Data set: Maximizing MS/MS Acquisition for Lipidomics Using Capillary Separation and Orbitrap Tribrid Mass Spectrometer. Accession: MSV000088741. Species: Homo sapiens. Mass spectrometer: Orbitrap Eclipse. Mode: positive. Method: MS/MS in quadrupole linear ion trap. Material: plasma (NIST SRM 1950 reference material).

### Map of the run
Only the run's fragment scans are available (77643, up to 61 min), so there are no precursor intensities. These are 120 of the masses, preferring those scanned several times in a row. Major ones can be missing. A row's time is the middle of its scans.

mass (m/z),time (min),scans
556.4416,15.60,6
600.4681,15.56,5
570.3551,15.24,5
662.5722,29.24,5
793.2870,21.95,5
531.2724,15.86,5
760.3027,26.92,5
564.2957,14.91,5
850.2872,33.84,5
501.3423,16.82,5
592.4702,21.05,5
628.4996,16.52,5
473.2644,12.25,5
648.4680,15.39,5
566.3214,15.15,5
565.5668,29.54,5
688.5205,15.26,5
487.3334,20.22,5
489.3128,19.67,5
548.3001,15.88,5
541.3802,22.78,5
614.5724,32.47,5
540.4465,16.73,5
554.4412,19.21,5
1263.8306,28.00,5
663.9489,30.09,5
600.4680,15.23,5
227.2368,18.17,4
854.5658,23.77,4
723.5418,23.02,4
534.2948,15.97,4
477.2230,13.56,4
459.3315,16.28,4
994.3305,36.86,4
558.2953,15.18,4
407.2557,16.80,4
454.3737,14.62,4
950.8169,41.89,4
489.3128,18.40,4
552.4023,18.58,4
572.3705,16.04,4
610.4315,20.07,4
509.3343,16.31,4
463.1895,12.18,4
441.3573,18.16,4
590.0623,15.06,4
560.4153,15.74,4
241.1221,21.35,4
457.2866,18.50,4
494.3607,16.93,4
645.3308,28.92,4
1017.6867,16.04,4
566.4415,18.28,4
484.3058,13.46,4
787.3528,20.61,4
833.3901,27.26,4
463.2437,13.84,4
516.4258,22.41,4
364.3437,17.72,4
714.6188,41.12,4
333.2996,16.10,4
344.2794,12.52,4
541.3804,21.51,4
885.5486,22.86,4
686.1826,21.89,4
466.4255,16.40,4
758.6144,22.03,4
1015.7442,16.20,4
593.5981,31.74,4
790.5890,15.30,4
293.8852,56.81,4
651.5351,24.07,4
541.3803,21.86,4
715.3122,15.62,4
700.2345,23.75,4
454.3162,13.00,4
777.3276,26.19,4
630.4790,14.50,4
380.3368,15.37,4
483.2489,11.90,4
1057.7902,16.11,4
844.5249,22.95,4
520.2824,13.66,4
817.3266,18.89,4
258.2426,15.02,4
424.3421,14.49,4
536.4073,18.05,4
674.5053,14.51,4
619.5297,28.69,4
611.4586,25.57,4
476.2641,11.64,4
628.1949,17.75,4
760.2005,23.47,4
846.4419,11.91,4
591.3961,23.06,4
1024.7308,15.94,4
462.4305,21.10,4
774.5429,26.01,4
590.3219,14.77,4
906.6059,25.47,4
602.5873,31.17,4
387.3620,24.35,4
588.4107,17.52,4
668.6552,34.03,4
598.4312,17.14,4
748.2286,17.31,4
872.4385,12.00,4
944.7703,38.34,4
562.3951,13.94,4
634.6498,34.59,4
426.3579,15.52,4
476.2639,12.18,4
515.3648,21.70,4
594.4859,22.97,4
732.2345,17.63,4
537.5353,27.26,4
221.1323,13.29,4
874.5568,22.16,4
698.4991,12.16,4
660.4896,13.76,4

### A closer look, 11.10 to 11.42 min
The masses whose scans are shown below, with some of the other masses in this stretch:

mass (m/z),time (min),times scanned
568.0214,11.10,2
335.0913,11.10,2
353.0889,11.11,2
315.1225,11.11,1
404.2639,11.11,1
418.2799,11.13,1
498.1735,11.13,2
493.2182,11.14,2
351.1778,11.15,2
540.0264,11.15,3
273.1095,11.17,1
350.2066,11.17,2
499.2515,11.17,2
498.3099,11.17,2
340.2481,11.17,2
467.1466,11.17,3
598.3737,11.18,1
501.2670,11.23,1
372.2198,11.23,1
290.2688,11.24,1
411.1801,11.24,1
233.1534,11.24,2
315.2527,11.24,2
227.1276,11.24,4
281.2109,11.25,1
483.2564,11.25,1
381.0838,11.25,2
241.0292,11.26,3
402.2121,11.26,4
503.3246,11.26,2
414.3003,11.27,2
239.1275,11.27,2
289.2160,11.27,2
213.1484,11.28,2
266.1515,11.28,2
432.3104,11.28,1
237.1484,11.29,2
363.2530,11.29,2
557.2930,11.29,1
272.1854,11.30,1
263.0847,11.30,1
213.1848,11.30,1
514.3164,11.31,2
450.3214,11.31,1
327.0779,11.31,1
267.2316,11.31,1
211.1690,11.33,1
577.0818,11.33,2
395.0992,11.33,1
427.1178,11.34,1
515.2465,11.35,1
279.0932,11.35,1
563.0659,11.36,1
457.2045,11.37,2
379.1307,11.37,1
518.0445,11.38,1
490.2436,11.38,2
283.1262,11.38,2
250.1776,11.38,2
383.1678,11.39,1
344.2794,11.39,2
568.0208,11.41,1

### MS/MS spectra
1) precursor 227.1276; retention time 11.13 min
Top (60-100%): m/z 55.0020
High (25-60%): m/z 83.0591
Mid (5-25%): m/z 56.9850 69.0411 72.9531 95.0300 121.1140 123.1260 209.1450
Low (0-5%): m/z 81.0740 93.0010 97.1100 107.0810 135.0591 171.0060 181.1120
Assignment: Composition C12H19O4+; not identified further. This scan alone may not settle the call. Some main peaks are unassigned, so the spectrum may be mixed.

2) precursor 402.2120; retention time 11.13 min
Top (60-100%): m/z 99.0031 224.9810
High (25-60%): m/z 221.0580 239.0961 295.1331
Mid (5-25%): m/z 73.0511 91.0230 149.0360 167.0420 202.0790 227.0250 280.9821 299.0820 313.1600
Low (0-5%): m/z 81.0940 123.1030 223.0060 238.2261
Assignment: Likely siloxane background ion. This scan alone may not settle the call.

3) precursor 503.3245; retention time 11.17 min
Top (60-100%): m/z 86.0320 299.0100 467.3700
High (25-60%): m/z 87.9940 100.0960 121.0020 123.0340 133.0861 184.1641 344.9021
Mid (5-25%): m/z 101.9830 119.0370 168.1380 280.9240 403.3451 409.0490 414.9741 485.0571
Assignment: No confident match or formula.

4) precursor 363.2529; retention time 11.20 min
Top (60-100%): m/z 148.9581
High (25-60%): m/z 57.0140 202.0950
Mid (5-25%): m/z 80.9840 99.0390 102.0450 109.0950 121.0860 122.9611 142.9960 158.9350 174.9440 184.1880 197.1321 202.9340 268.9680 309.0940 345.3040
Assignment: Ion formula probably C22H35O4+. Some main peaks are unassigned, so the spectrum may be mixed.

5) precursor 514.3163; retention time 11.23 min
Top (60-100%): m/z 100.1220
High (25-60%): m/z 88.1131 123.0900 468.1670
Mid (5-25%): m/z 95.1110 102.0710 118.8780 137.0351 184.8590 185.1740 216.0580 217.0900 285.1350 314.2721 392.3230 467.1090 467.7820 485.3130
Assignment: Ion formula probably C30H44NO6+. This scan alone may not settle the call. Some main peaks are unassigned, so the spectrum may be mixed.

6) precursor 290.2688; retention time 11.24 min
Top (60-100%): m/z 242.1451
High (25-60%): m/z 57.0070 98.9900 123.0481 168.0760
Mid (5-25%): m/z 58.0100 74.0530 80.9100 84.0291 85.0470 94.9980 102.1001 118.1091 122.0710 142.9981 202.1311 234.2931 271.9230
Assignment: Ion formula probably C16H36NO3+.

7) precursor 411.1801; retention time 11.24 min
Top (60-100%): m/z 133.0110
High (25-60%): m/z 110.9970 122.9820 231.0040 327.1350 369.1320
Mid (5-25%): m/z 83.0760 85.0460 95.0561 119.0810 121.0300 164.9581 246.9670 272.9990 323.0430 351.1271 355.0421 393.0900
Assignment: Precursor loses C3H6 to 369.1320.

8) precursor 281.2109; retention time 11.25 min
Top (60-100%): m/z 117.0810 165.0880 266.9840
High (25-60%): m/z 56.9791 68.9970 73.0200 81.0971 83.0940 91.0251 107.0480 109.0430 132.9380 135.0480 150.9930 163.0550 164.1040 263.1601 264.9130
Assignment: Ion formula probably C17H29O3+. This spectrum alone may not be enough to confirm it.

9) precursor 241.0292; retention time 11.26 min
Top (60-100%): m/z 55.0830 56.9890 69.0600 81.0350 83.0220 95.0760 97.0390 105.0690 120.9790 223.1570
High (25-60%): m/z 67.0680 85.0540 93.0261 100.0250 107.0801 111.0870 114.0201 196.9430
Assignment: Unassigned.

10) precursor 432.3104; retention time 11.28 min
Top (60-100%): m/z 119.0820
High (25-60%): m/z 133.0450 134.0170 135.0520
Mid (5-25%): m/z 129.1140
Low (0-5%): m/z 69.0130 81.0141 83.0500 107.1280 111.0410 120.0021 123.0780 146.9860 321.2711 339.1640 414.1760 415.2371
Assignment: Ion formula probably C26H42NO4+. This scan alone may not settle the call. Some main peaks are unassigned, so the spectrum may be mixed.

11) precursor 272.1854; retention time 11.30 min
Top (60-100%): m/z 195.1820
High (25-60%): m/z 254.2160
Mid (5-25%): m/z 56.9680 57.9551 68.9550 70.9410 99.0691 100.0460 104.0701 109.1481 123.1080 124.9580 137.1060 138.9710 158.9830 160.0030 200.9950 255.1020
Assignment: Ion formula probably C14H26NO4+. This scan alone may not settle the call.

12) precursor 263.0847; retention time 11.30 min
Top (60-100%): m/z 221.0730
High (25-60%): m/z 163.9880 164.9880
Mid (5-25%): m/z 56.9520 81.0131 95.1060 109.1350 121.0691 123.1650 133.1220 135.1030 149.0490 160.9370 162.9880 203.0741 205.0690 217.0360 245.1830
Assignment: Ion formula probably C13H15N2O2S+.

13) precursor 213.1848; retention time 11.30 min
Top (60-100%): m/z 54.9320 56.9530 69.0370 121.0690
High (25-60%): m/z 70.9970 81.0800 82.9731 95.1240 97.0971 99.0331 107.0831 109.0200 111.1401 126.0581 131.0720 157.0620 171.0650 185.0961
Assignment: No confident match or formula.

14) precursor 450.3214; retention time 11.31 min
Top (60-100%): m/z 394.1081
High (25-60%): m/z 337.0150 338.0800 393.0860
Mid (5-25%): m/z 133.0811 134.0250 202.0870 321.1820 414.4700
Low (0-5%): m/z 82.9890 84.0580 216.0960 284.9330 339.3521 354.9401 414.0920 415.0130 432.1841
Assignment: Ion formula probably C26H44NO5+.

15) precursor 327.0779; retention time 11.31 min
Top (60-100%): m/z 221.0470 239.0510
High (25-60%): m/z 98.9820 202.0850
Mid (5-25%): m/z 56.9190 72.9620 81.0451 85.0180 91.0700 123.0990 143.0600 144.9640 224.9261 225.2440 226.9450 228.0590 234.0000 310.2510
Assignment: Unassigned.

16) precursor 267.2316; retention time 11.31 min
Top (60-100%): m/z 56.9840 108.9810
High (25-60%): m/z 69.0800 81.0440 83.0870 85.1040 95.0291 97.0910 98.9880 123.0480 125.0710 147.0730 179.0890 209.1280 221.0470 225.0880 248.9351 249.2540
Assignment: No confident match or formula.

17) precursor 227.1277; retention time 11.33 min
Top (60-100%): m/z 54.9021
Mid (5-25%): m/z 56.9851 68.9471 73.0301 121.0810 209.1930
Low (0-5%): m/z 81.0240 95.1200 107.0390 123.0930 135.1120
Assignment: Composition C12H19O4+; not identified further. This scan alone may not settle the call. Some main peaks are unassigned, so the spectrum may be mixed.

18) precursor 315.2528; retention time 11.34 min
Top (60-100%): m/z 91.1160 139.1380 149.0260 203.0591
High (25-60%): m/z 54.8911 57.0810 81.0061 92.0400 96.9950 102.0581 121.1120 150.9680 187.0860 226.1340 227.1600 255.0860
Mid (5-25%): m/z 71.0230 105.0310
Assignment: Ion formula probably C18H35O4+. This scan alone may not settle the call. Some main peaks are unassigned, so the spectrum may be mixed.

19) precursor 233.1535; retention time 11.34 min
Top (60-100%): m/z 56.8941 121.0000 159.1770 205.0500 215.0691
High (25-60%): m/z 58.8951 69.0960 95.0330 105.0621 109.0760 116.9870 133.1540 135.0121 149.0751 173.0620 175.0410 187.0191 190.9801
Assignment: Ion formula probably C15H21O2+. Some main peaks are unassigned, so the spectrum may be mixed.

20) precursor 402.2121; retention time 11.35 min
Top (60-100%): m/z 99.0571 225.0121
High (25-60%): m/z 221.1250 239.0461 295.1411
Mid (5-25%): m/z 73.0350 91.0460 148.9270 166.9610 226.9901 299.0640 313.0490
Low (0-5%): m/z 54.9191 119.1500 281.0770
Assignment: Likely siloxane background ion. This scan alone may not settle the call.

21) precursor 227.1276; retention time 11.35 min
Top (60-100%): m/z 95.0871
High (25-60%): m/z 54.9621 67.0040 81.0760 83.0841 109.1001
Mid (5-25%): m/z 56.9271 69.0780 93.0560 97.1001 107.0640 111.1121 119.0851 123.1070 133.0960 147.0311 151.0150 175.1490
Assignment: Ion formula probably C12H19O4+. Some main peaks are unassigned, so the spectrum may be mixed.

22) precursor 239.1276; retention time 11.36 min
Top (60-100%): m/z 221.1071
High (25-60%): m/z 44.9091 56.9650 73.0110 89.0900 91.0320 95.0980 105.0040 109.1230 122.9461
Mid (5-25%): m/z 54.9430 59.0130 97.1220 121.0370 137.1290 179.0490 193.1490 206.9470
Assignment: Unknown.

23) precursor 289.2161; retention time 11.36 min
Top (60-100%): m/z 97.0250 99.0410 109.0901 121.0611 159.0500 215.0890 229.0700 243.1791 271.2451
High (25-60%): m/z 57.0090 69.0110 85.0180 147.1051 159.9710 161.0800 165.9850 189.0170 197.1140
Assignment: No annotation.

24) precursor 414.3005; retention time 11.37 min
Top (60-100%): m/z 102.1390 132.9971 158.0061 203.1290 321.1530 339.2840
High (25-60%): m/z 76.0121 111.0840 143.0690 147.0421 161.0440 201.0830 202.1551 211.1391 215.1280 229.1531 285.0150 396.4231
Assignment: Ion formula probably C26H40NO3+. Some main peaks are unassigned, so the spectrum may be mixed.

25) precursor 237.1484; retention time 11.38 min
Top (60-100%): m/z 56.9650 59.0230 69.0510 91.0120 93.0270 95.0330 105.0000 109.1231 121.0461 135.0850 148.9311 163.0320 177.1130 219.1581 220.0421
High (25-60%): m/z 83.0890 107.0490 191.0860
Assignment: Ion formula probably C14H21O3+. Some main peaks are unassigned, so the spectrum may be mixed.

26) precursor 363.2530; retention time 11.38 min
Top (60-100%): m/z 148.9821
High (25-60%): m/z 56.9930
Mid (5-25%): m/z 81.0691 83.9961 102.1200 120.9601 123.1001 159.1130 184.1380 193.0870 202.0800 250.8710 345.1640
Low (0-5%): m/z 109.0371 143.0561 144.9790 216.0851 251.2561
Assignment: Ion formula probably C22H35O4+. Some main peaks are unassigned, so the spectrum may be mixed.

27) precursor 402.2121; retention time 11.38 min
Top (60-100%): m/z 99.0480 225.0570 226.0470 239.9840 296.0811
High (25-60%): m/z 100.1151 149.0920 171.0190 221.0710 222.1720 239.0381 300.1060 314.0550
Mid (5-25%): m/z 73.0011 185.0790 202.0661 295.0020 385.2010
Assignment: Ion formula probably C19H32NO8+. Some main peaks are unassigned, so the spectrum may be mixed.

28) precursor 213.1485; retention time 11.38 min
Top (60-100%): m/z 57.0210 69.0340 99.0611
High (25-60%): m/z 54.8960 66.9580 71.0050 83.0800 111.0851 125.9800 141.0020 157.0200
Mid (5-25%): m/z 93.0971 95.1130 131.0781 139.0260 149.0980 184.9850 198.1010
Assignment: Ion formula probably C12H21O3+.

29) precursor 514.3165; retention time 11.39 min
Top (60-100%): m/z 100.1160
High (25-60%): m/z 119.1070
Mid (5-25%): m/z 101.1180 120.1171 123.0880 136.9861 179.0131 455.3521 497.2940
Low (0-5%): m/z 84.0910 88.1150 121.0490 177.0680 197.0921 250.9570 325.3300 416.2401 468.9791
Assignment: Ion formula probably C30H44NO6+. This scan alone may not settle the call. Some main peaks are unassigned, so the spectrum may be mixed.

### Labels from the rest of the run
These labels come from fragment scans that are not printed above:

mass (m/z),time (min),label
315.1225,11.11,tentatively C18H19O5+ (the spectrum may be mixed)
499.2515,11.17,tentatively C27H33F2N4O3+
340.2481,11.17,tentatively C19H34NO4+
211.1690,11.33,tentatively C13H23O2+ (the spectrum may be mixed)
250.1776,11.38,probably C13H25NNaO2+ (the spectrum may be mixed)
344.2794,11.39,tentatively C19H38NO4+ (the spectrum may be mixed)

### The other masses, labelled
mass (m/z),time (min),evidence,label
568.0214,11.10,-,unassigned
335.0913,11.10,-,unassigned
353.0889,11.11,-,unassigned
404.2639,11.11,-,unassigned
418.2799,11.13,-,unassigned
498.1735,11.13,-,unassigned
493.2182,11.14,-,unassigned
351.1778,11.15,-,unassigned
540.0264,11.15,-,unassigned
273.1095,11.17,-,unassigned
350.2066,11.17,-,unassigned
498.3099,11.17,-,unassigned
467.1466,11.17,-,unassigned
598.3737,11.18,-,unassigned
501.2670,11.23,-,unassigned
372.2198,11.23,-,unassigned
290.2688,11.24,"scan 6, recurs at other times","tentatively C16H36NO3+ (perhaps background, or a peak's tail)"
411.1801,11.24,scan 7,unassigned
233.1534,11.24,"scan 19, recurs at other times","tentatively C15H21O2+ (the spectrum may be mixed) (perhaps background, or a peak's tail)"
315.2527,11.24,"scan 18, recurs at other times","tentatively C18H35O4+ (the spectrum may be mixed) (perhaps background, or a peak's tail)"
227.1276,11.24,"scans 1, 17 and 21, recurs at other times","probably C12H19O4+ (the spectrum may be mixed) (perhaps background, or a peak's tail)"
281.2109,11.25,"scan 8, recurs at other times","tentatively C17H29O3+ (perhaps background, or a peak's tail)"
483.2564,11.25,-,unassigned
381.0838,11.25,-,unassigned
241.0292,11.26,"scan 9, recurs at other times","unassigned (perhaps background, or a peak's tail)"
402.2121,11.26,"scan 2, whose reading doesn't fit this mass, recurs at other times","unassigned (perhaps background, or a peak's tail)"
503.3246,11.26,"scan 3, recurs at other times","unassigned (perhaps background, or a peak's tail)"
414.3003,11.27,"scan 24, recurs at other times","tentatively C26H40NO3+ (the spectrum may be mixed) (perhaps background, or a peak's tail)"
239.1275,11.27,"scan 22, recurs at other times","unassigned (perhaps background, or a peak's tail)"
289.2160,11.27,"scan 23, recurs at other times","unassigned (perhaps background, or a peak's tail)"
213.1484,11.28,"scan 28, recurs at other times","tentatively C12H21O3+ (perhaps background, or a peak's tail)"
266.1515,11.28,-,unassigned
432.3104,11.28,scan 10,tentatively C26H42NO4+ (the spectrum may be mixed)
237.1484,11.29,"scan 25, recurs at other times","tentatively C14H21O3+ (the spectrum may be mixed) (perhaps background, or a peak's tail)"
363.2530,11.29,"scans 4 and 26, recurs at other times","tentatively C22H35O4+ (the spectrum may be mixed) (perhaps background, or a peak's tail)"
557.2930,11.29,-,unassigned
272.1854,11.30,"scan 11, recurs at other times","tentatively C14H26NO4+ (perhaps background, or a peak's tail)"
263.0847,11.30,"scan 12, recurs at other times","tentatively C13H15N2O2S+ (perhaps background, or a peak's tail)"
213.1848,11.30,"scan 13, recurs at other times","unassigned (perhaps background, or a peak's tail)"
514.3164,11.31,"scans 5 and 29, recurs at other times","tentatively C30H44NO6+ (the spectrum may be mixed) (perhaps background, or a peak's tail)"
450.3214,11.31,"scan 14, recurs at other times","tentatively C26H44NO5+ (perhaps background, or a peak's tail)"
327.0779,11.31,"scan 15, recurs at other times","unassigned (perhaps background, or a peak's tail)"
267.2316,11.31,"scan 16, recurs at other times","unassigned (perhaps background, or a peak's tail)"
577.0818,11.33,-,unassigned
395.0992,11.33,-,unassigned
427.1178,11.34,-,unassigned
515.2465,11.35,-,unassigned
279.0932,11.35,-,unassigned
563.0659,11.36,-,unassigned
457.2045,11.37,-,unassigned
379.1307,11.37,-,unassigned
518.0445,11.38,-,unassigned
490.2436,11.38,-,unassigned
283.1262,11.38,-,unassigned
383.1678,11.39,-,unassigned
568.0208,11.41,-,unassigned